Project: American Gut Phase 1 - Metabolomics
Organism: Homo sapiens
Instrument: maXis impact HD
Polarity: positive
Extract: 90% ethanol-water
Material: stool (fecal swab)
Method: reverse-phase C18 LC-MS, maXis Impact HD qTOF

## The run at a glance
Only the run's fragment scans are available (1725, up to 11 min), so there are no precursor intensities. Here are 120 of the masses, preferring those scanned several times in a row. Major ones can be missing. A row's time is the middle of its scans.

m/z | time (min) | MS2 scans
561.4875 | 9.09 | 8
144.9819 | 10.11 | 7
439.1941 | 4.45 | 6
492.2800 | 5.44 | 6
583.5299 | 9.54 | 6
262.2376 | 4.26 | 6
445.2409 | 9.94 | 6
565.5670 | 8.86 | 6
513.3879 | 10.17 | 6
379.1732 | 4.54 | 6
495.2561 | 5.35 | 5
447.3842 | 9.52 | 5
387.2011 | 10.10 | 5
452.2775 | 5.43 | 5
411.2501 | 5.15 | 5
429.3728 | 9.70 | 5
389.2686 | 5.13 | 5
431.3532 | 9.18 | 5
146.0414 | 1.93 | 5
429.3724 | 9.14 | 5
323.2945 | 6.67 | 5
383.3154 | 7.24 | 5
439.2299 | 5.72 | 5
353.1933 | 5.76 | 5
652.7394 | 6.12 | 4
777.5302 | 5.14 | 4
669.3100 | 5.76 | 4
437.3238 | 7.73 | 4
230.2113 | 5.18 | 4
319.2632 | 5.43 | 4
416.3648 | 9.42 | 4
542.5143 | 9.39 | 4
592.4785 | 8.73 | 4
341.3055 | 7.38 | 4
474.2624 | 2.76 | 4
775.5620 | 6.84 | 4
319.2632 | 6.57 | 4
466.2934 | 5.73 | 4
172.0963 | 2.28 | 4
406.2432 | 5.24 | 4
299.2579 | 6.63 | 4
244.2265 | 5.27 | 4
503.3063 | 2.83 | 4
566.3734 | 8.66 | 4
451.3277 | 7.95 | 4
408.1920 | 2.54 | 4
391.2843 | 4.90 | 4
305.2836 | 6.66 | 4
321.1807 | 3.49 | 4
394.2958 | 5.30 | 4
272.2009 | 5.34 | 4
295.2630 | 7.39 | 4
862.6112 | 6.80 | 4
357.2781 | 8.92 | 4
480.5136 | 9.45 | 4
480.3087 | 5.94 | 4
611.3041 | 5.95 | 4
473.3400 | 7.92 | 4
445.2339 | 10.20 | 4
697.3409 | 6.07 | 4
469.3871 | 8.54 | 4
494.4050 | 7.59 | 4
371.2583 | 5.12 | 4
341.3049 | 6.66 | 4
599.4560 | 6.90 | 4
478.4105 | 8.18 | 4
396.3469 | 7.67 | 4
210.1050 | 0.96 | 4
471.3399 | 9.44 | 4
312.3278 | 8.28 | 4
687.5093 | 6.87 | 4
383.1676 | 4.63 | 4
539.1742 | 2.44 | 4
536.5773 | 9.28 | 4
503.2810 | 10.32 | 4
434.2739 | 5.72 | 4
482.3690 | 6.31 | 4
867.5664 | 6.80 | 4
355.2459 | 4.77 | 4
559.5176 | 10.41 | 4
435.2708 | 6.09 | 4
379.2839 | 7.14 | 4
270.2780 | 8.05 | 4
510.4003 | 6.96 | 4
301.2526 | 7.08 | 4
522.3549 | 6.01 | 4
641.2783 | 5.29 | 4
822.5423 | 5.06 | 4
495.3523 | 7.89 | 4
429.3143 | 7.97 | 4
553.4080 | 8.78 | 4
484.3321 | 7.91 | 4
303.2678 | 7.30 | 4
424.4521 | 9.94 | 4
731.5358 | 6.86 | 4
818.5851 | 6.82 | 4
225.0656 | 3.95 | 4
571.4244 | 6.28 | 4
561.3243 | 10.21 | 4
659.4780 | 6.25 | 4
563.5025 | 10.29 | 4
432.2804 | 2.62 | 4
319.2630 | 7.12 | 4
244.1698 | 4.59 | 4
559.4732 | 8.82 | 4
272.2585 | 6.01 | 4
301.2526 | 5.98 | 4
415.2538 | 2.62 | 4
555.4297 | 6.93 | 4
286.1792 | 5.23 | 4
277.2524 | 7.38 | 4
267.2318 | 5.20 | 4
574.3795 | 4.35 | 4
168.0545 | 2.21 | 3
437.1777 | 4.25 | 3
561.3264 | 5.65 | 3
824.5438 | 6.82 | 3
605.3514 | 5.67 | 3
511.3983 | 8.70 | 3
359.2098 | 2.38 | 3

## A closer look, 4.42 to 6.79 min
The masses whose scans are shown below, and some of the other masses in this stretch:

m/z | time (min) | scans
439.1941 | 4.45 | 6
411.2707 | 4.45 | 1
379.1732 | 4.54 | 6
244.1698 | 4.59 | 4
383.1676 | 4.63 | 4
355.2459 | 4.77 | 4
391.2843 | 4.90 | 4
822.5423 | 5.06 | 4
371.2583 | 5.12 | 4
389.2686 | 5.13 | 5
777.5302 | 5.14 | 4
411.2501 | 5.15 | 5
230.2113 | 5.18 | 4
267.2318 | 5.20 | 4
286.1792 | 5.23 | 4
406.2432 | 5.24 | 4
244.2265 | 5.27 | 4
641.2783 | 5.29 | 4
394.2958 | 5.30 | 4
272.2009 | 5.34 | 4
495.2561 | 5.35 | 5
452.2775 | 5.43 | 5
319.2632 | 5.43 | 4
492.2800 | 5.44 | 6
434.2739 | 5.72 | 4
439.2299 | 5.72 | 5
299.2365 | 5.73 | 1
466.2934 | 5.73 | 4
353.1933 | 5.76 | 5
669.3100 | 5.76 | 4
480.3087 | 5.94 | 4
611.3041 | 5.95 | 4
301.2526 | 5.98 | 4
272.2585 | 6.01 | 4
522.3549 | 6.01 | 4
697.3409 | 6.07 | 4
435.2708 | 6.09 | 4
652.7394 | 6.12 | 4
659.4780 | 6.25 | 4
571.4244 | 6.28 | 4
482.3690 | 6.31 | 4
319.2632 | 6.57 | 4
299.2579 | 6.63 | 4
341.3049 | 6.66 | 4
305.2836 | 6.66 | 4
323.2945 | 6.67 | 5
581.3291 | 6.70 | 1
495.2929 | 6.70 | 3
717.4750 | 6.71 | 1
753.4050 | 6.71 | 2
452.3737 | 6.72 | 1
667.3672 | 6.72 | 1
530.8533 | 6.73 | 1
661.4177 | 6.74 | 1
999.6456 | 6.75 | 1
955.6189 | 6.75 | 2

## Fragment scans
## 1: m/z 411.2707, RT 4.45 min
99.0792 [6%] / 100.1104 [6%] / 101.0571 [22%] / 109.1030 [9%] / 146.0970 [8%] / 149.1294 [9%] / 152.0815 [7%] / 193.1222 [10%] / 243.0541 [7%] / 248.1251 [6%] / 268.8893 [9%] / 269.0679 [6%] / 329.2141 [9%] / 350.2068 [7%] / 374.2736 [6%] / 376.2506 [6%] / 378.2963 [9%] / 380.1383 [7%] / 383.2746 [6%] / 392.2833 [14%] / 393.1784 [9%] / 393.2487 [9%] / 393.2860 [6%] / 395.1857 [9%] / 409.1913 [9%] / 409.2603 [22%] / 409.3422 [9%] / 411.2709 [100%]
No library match. No formula scored well. Neutral losses: CO to 383.2746. Small ions: 146.0970 C10H12N+.

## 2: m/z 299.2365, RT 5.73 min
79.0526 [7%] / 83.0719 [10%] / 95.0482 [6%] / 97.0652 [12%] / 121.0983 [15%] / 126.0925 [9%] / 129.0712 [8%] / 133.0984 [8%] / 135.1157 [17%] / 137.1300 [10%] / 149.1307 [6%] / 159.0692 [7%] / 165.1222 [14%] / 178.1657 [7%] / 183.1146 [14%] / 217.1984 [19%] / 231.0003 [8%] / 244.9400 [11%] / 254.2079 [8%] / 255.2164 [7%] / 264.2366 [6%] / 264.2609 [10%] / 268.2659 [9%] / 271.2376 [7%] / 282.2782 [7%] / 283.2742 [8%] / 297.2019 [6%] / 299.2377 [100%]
Ion formula probably C21H31O+. This ion alone may not settle the call.

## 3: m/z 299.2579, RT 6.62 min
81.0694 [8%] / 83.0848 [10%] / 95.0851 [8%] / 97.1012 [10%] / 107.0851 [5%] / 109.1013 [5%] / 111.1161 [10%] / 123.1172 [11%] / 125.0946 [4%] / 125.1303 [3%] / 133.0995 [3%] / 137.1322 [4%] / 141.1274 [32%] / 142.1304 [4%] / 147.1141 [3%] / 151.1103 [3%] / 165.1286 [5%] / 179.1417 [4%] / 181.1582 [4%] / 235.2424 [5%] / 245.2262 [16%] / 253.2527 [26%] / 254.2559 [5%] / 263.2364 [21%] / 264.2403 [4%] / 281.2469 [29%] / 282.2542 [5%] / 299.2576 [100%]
Ion formula C18H35O3+; adduct and structure open. Likely class: Fatty Acyls.
Peaks: 299.2576: C18H35O3+ (precursor); 281.2469: C18H33O2+ loss of H2O; 263.2364: C18H31O+ loss of 2 H2O; 253.2527: C17H33O+ loss of CH2O2; 245.2262: C18H29+ loss of 3 H2O; 235.2424: C17H31+ loss of CH2O2 + H2O; 181.1582: C12H21O+; 141.1274: C9H17O+; 137.1322: C10H17+; 123.1172: C9H15+; 111.1161: C8H15+; 109.1013: C8H13+; 107.0851: C8H11+; 97.1012: C7H13+; 95.0851: C7H11+; 83.0848: C6H11+; 81.0694: C6H9+

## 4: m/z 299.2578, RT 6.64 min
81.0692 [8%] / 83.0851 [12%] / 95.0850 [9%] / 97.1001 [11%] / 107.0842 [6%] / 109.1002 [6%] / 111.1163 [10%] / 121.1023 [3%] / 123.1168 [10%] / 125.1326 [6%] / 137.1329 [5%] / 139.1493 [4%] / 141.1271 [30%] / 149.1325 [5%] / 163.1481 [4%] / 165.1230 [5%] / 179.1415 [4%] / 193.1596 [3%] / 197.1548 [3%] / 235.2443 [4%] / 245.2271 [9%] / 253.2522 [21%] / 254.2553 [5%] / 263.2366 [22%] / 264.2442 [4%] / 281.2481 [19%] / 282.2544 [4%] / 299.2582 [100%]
Ion formula C18H35O3+; adduct and structure open. Likely class: Fatty Acyls.
Peaks: 299.2582: C18H35O3+ (precursor); 281.2481: C18H33O2+ loss of H2O; 263.2366: C18H31O+ loss of 2 H2O; 253.2522: C17H33O+ loss of CH2O2; 245.2271: C18H29+ loss of 3 H2O; 163.1481: C12H19+; 149.1325: C11H17+; 141.1271: C9H17O+; 137.1329: C10H17+; 125.1326: C9H17+; 123.1168: C9H15+; 111.1163: C8H15+; 109.1002: C8H13+; 97.1001: C7H13+; 95.0850: C7H11+; 83.0851: C6H11+; 81.0692: C6H9+

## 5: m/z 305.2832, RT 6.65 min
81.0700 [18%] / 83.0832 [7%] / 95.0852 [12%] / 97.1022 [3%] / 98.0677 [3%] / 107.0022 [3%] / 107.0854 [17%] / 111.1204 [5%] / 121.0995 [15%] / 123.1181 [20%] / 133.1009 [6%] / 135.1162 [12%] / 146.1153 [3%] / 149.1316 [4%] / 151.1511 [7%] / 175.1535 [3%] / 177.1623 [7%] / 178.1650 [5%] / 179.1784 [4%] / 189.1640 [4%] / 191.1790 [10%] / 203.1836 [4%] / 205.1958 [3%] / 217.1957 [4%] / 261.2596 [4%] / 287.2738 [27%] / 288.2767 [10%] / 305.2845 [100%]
Ion formula C21H37O+; adduct and structure open.
Peaks: 305.2845: C21H37O+ (precursor); 287.2738: C21H35+ loss of H2O; 217.1957: C16H25+ loss of C5H12O; 205.1958: C15H25+; 191.1790: C14H23+; 189.1640: C14H21+; 179.1784: C13H23+; 149.1316: C11H17+; 135.1162: C10H15+; 133.1009: C10H13+; 107.0854: C8H11+; 95.0852: C7H11+; 81.0700: C6H9+
Candidates for C21H36O [M+H]+, with the chance of each: henicosa-6,9,12-trien-2-one, CCCCCCCCC=CCC=CCC=CCCCC(C)=O: 11%; other: 89%

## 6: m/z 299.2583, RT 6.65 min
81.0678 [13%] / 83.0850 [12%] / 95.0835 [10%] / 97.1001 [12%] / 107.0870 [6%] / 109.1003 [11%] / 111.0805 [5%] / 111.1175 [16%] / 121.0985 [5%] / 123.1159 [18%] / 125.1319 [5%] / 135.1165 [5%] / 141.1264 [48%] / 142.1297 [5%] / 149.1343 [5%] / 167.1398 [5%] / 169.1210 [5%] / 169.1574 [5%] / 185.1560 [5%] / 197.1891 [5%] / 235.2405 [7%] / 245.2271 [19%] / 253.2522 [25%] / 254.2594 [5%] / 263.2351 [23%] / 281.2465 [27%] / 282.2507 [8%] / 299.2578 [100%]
Ion formula C18H35O3+; adduct and structure open.
Peaks: 299.2578: C18H35O3+ (precursor); 281.2465: C18H33O2+ loss of H2O; 263.2351: C18H31O+ loss of 2 H2O; 253.2522: C17H33O+ loss of CH2O2; 245.2271: C18H29+ loss of 3 H2O; 235.2405: C17H31+ loss of CH2O2 + H2O; 197.1891: C13H25O+; 169.1574: C11H21O+; 169.1210: C10H17O2+; 141.1264: C9H17O+; 135.1165: C10H15+; 125.1319: C9H17+; 123.1159: C9H15+; 111.1175: C8H15+; 111.0805: C7H11O+; 109.1003: C8H13+; 97.1001: C7H13+; 83.0850: C6H11+

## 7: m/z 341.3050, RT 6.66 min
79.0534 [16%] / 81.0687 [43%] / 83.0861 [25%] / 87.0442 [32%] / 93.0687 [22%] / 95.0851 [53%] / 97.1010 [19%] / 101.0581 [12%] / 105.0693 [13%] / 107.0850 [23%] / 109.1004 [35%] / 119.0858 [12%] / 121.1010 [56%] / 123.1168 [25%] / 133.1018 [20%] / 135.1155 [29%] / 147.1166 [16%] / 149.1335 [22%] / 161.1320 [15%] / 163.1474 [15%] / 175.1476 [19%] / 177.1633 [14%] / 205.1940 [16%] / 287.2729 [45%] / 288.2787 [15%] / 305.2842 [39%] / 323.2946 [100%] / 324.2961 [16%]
Ion formula C21H41O3+; adduct and structure open.
Peaks: 323.2946: C21H39O2+ loss of H2O; 305.2842: C21H37O+ loss of 2 H2O; 287.2729: C21H35+ loss of 3 H2O; 177.1633: C13H21+; 175.1476: C13H19+; 163.1474: C12H19+; 161.1320: C12H17+; 147.1166: C11H15+; 133.1018: C10H13+; 123.1168: C9H15+; 121.1010: C9H13+; 119.0858: C9H11+; 109.1004: C8H13+; 107.0850: C8H11+; 105.0693: C8H9+; 97.1010: C7H13+; 95.0851: C7H11+; 93.0687: C7H9+; 87.0442: C4H7O2+; 83.0861: C6H11+; 81.0687: C6H9+; 79.0534: C6H7+

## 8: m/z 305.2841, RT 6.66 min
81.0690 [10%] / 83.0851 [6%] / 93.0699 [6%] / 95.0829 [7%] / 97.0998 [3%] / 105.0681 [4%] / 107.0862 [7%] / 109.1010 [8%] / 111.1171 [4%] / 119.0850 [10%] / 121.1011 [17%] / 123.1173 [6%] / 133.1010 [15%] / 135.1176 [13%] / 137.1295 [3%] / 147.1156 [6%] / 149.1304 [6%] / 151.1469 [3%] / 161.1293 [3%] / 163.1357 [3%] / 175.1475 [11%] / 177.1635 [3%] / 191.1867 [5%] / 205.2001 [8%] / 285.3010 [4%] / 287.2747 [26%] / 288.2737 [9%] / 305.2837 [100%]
Ion formula C21H37O+; adduct and structure open.
Peaks: 305.2837: C21H37O+ (precursor); 177.1635: C13H21+; 175.1475: C13H19+; 151.1469: C11H19+; 147.1156: C11H15+; 133.1010: C10H13+; 123.1173: C9H15+; 121.1011: C9H13+; 119.0850: C9H11+; 111.1171: C8H15+; 109.1010: C8H13+; 107.0862: C8H11+; 93.0699: C7H9+; 83.0851: C6H11+; 81.0690: C6H9+
Candidates for C21H36O [M+H]+, with the chance of each: 17alpha-hydroxy-C21-steroid, CCC1(O)CCC2C3CCC4CCCCC4(C)C3CCC21C: 29%; CCC=C(C)C=CC1C(C)(O)CCC2C(C)(C)CCCC21C: 8%; CC1CCC2(C)C(CCC3C2CCC2(C)C(O)C(C)CC32)C1: 7%; other: 56%

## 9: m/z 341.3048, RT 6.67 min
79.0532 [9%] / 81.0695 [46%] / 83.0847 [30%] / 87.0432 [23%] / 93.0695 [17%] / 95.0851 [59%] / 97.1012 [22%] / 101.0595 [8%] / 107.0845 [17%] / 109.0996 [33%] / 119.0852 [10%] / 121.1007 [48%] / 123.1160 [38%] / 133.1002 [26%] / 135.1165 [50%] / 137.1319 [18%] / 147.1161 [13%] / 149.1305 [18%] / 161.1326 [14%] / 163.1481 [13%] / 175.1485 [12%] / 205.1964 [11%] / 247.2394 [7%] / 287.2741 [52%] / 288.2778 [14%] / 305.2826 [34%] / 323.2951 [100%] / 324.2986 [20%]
Ion formula C21H41O3+; adduct and structure open.
Peaks: 323.2951: C21H39O2+ loss of H2O; 305.2826: C21H37O+ loss of 2 H2O; 287.2741: C21H35+ loss of 3 H2O; 175.1485: C13H19+; 163.1481: C12H19+; 161.1326: C12H17+; 147.1161: C11H15+; 137.1319: C10H17+; 135.1165: C10H15+; 133.1002: C10H13+; 123.1160: C9H15+; 121.1007: C9H13+; 119.0852: C9H11+; 107.0845: C8H11+; 101.0595: C5H9O2+; 97.1012: C7H13+; 95.0851: C7H11+; 93.0695: C7H9+; 87.0432: C4H7O2+; 83.0847: C6H11+; 81.0695: C6H9+; 79.0532: C6H7+

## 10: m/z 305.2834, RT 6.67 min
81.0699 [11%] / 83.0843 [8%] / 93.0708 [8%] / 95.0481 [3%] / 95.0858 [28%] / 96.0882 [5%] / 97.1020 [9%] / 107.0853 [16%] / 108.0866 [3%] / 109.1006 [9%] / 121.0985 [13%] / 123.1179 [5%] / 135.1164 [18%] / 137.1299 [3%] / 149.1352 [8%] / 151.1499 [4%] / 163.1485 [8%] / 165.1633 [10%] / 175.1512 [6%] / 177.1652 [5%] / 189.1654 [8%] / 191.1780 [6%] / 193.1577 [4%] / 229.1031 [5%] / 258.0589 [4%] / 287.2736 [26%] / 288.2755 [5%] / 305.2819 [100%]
Ion formula C21H37O+; adduct and structure open.
Peaks: 305.2819: C21H37O+ (precursor); 287.2736: C21H35+ loss of H2O; 193.1577: C13H21O+; 191.1780: C14H23+; 165.1633: C12H21+; 163.1485: C12H19+; 135.1164: C10H15+; 109.1006: C8H13+; 107.0853: C8H11+; 97.1020: C7H13+; 95.0858: C7H11+; 95.0481: C6H7O+; 81.0699: C6H9+
Candidates for C21H36O [M+H]+, with the chance of each: pregnan-21-ol, CC12CCCCC1CCC1C2CCC2(C)C(CCO)CCC12: 15%; CCC1CCC2C3CCC4CC(O)CCC4(C)C3CCC12C: 9%; CCC1CCC2C3CCC4CCCCC4(C)C3C(O)CC12C: 6%; other: 70%

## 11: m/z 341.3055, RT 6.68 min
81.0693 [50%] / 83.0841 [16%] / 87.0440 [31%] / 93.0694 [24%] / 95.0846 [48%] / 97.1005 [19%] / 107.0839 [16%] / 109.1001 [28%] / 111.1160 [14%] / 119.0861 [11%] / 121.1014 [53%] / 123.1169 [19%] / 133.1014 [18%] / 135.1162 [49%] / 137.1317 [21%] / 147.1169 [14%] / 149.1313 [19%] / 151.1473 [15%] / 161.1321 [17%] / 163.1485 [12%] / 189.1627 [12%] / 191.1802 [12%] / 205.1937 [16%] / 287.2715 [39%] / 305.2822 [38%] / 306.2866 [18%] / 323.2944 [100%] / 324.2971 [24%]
Ion formula C21H41O3+; adduct and structure open.
Peaks: 323.2944: C21H39O2+ loss of H2O; 305.2822: C21H37O+ loss of 2 H2O; 287.2715: C21H35+ loss of 3 H2O; 163.1485: C12H19+; 161.1321: C12H17+; 151.1473: C11H19+; 149.1313: C11H17+; 147.1169: C11H15+; 137.1317: C10H17+; 135.1162: C10H15+; 133.1014: C10H13+; 123.1169: C9H15+; 121.1014: C9H13+; 119.0861: C9H11+; 111.1160: C8H15+; 109.1001: C8H13+; 97.1005: C7H13+; 95.0846: C7H11+; 93.0694: C7H9+; 87.0440: C4H7O2+; 81.0693: C6H9+

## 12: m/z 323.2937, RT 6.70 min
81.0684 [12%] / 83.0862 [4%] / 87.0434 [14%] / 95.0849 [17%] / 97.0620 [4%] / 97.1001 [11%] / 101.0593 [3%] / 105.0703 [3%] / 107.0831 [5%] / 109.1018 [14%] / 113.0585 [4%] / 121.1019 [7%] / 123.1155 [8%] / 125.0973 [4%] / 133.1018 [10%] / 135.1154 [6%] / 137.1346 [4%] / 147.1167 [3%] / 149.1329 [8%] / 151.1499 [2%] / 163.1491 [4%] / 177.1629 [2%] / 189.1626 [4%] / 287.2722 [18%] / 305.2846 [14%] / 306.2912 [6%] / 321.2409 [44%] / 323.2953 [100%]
Ion formula C21H39O2+; adduct and structure open.
Peaks: 323.2953: C21H39O2+ (precursor); 305.2846: C21H37O+ loss of H2O; 287.2722: C21H35+ loss of 2 H2O; 177.1629: C13H21+; 149.1329: C11H17+; 147.1167: C11H15+; 133.1018: C10H13+; 121.1019: C9H13+; 113.0585: C6H9O2+; 109.1018: C8H13+; 105.0703: C8H9+; 101.0593: C5H9O2+; 97.1001: C7H13+; 95.0849: C7H11+; 87.0434: C4H7O2+; 83.0862: C6H11+

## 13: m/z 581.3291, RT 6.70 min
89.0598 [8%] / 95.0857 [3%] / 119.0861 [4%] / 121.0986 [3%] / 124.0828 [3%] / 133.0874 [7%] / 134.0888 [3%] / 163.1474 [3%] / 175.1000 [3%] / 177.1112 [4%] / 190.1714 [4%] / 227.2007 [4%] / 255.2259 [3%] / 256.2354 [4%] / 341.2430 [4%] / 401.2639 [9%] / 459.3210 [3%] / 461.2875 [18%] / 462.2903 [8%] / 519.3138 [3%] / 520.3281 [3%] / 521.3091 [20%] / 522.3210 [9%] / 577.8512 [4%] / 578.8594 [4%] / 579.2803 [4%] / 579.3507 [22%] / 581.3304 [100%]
Ion formula probably C29H50NaO10+. A better scan would help confirm this.
Peaks: 581.3304: C29H50NaO10+ (precursor); 401.2639: C23H38NaO4+; 341.2430: C21H34NaO2+; 227.2007: C14H27O2+; 190.1714: C14H22+•; 177.1112: C8H17O4+; 163.1474: C12H19+; 119.0861: C9H11+; 95.0857: C7H11+; 89.0598: C4H9O2+

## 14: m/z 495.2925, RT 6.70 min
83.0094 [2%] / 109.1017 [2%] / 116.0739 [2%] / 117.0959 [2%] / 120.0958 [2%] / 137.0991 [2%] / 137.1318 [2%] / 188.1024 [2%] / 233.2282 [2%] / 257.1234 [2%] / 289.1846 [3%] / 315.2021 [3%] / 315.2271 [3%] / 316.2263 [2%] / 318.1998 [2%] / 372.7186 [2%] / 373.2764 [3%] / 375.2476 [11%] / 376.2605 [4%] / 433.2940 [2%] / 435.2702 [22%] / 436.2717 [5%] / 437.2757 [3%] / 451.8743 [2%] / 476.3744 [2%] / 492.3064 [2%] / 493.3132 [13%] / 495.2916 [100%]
Ion formula probably C25H44NaO8+. A better scan would help confirm this.
Peaks: 495.2916: C25H44NaO8+ (precursor); 435.2702: C23H40NaO6+ loss of C2H4O2; 433.2940: C24H42NaO5+ loss of CH2O3; 376.2605: C23H36O4+•; 375.2476: C21H36NaO4+; 315.2271: C19H32NaO2+; 257.1234: C9H21O8+; 137.1318: C10H17+; 109.1017: C8H13+; 83.0094: C2H4NaO2+

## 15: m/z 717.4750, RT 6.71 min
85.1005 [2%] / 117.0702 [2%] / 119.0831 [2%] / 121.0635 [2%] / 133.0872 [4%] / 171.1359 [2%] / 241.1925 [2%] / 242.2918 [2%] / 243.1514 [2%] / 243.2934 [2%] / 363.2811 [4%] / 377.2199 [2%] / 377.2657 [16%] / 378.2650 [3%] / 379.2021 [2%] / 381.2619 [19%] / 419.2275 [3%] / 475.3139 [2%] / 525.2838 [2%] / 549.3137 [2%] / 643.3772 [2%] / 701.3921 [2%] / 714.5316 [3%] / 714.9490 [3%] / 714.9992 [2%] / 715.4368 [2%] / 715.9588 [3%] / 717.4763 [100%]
Ion formula probably C38H69O12+. A better scan would help confirm this.
Peaks: 717.4763: C38H69O12+ (precursor); 419.2275: C20H35O9+; 381.2619: C22H37O5+; 377.2657: C23H37O4+; 117.0702: C9H9+; 85.1005: C6H13+
Candidates for C38H68O12 [M+H]+, with the chance of each: CCCCCCCCCCCC(=O)OCCOCCOCCOCCOCCOCCOCCOCCOCCOCCOc1ccccc1: 15%; other: 85%

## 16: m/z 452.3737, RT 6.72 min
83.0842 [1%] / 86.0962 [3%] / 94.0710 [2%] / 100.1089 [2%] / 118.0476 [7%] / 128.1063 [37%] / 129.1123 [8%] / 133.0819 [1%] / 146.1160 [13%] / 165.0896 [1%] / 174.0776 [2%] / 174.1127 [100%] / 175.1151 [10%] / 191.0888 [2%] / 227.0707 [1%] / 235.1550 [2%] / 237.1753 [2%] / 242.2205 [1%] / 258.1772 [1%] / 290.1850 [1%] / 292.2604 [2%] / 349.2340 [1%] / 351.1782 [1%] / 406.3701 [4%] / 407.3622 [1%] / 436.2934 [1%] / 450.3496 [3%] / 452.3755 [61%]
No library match. Ranked ion formulas (unconfirmed): C27H50NO4+ 0.77. If right, neutral C27H49NO4, [M+H]+. Under C27H50NO4+: peaks explained: 174.1127 C8H16NO3+, 128.1063 C7H14NO+.

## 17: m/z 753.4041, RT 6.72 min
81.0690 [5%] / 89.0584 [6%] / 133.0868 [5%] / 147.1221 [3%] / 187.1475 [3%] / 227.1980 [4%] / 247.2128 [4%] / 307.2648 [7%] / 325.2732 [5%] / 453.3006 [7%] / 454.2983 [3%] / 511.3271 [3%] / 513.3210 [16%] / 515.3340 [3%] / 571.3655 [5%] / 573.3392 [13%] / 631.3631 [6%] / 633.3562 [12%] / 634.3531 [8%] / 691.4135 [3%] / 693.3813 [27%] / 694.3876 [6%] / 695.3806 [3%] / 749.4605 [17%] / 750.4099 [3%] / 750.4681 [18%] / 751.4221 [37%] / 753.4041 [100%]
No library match. No formula scored well. Neutral losses: C2H4O2 to 693.3813, C6H12O6 to 573.3392. Small ions: 81.0690 C6H9+.

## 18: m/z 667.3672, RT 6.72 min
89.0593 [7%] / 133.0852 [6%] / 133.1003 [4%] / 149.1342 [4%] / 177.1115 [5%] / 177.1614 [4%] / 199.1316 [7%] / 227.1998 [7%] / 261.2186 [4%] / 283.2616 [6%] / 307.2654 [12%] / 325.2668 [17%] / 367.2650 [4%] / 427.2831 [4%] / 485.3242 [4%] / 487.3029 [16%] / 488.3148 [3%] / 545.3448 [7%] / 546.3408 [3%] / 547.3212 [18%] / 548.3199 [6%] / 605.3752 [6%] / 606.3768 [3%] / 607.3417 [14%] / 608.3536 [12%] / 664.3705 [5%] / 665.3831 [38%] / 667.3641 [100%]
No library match. No formula scored well. Neutral losses: C6H12O6 to 487.3029. Small ions: 133.1003 C10H13+, 89.0593 C4H9O2+.

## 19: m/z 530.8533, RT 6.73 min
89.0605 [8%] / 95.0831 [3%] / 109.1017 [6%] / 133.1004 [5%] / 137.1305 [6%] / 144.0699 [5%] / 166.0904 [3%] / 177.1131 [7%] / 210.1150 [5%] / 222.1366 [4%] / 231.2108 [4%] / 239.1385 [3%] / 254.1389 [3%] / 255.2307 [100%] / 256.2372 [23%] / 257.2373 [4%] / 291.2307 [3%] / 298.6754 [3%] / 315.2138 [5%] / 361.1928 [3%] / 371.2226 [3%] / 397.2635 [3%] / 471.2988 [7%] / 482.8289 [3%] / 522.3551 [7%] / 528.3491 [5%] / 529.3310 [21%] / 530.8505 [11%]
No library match. No formula scored well. Small ions: 133.1004 C10H13+, 109.1017 C8H13+, 89.0605 C4H9O2+.

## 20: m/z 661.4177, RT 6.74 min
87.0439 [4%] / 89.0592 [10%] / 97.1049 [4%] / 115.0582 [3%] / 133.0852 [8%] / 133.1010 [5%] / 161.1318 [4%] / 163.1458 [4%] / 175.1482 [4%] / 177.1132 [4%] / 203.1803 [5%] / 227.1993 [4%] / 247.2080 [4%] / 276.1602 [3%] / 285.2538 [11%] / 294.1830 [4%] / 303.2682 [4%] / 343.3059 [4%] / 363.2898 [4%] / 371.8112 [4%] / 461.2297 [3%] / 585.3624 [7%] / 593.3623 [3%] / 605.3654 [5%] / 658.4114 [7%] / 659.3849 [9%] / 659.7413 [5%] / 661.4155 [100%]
Ion formula probably C34H61O12+. A better scan would help confirm this.

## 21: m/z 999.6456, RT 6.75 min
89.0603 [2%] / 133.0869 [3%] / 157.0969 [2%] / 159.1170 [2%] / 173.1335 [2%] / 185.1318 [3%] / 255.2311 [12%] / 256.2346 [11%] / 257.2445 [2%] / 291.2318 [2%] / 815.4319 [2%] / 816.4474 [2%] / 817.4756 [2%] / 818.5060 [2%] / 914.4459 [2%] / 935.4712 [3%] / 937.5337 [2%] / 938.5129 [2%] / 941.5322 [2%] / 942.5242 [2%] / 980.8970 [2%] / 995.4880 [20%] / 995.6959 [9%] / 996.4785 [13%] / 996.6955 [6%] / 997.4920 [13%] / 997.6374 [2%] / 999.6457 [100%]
Ion formula probably C48H96NaO19+. This ion alone may not settle the call.

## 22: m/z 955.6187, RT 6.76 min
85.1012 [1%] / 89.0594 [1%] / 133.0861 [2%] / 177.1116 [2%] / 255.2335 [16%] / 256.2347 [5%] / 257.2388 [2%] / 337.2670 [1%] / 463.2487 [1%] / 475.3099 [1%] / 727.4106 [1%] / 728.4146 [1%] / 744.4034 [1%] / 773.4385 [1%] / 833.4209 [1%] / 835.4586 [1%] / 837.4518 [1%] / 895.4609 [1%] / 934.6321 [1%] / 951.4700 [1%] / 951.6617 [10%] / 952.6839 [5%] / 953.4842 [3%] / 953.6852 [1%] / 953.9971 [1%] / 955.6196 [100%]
Ion formula C46H92NaO18+; adduct and structure open. This ion alone may not settle the call.

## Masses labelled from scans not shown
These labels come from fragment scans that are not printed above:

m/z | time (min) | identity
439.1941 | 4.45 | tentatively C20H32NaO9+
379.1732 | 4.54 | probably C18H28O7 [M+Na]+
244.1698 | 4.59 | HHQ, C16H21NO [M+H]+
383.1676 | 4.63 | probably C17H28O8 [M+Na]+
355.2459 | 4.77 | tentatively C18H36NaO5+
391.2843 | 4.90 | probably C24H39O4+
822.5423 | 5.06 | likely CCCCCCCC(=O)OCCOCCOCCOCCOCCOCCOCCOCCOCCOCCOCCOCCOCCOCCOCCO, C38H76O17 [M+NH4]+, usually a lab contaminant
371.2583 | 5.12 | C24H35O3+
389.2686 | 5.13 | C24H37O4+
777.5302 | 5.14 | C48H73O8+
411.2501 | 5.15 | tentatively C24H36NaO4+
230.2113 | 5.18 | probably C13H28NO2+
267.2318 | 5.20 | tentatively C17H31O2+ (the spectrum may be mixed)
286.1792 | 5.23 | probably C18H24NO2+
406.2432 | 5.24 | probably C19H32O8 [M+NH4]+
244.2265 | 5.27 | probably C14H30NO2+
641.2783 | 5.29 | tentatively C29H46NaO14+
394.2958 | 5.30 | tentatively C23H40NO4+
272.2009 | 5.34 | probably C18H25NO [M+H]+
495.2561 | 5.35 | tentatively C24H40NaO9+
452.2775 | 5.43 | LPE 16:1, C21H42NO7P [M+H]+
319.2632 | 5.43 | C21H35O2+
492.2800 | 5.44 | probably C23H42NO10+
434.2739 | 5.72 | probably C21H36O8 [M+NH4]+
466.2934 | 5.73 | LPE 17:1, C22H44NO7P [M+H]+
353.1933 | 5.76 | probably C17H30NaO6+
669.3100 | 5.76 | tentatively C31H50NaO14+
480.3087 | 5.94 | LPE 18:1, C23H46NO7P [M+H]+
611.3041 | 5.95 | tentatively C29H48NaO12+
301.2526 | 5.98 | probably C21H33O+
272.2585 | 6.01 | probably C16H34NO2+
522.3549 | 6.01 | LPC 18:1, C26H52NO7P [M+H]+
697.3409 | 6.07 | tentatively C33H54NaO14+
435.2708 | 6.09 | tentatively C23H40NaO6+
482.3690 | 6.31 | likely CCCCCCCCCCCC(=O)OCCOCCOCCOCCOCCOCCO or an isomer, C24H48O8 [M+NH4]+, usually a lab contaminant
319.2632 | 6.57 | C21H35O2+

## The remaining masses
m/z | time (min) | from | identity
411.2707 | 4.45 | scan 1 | unknown
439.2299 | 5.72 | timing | probably [M+Na]+ of the molecule that gives 434.2739 (C21H36O8)
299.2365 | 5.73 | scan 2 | tentatively C21H31O+
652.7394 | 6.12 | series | likely an ethoxylated polymer, in a series with steps of C2H4O
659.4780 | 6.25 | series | likely an ethoxylated polymer, in a series with steps of C2H4O
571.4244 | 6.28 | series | likely an ethoxylated polymer, in a series with steps of C2H4O
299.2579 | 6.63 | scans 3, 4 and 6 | C18H35O3+
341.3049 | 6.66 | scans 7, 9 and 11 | C21H41O3+
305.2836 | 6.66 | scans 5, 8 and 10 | C21H37O+
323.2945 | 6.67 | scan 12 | C21H39O2+
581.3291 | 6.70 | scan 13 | tentatively C29H50NaO10+
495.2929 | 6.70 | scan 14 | tentatively C25H44NaO8+
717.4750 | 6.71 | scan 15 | tentatively C38H69O12+
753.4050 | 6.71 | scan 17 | unknown
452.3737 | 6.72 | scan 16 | unknown
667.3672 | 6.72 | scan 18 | unknown
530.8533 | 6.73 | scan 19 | unknown
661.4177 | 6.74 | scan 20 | tentatively C34H61O12+
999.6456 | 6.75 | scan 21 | tentatively C48H96NaO19+
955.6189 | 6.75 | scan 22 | probably C46H92NaO18+

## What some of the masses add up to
- At 5.72 min, 2 masses probably come from one molecule, C21H36O8: 434.2739 [M+NH4]+ and 439.2299 [M+Na]+.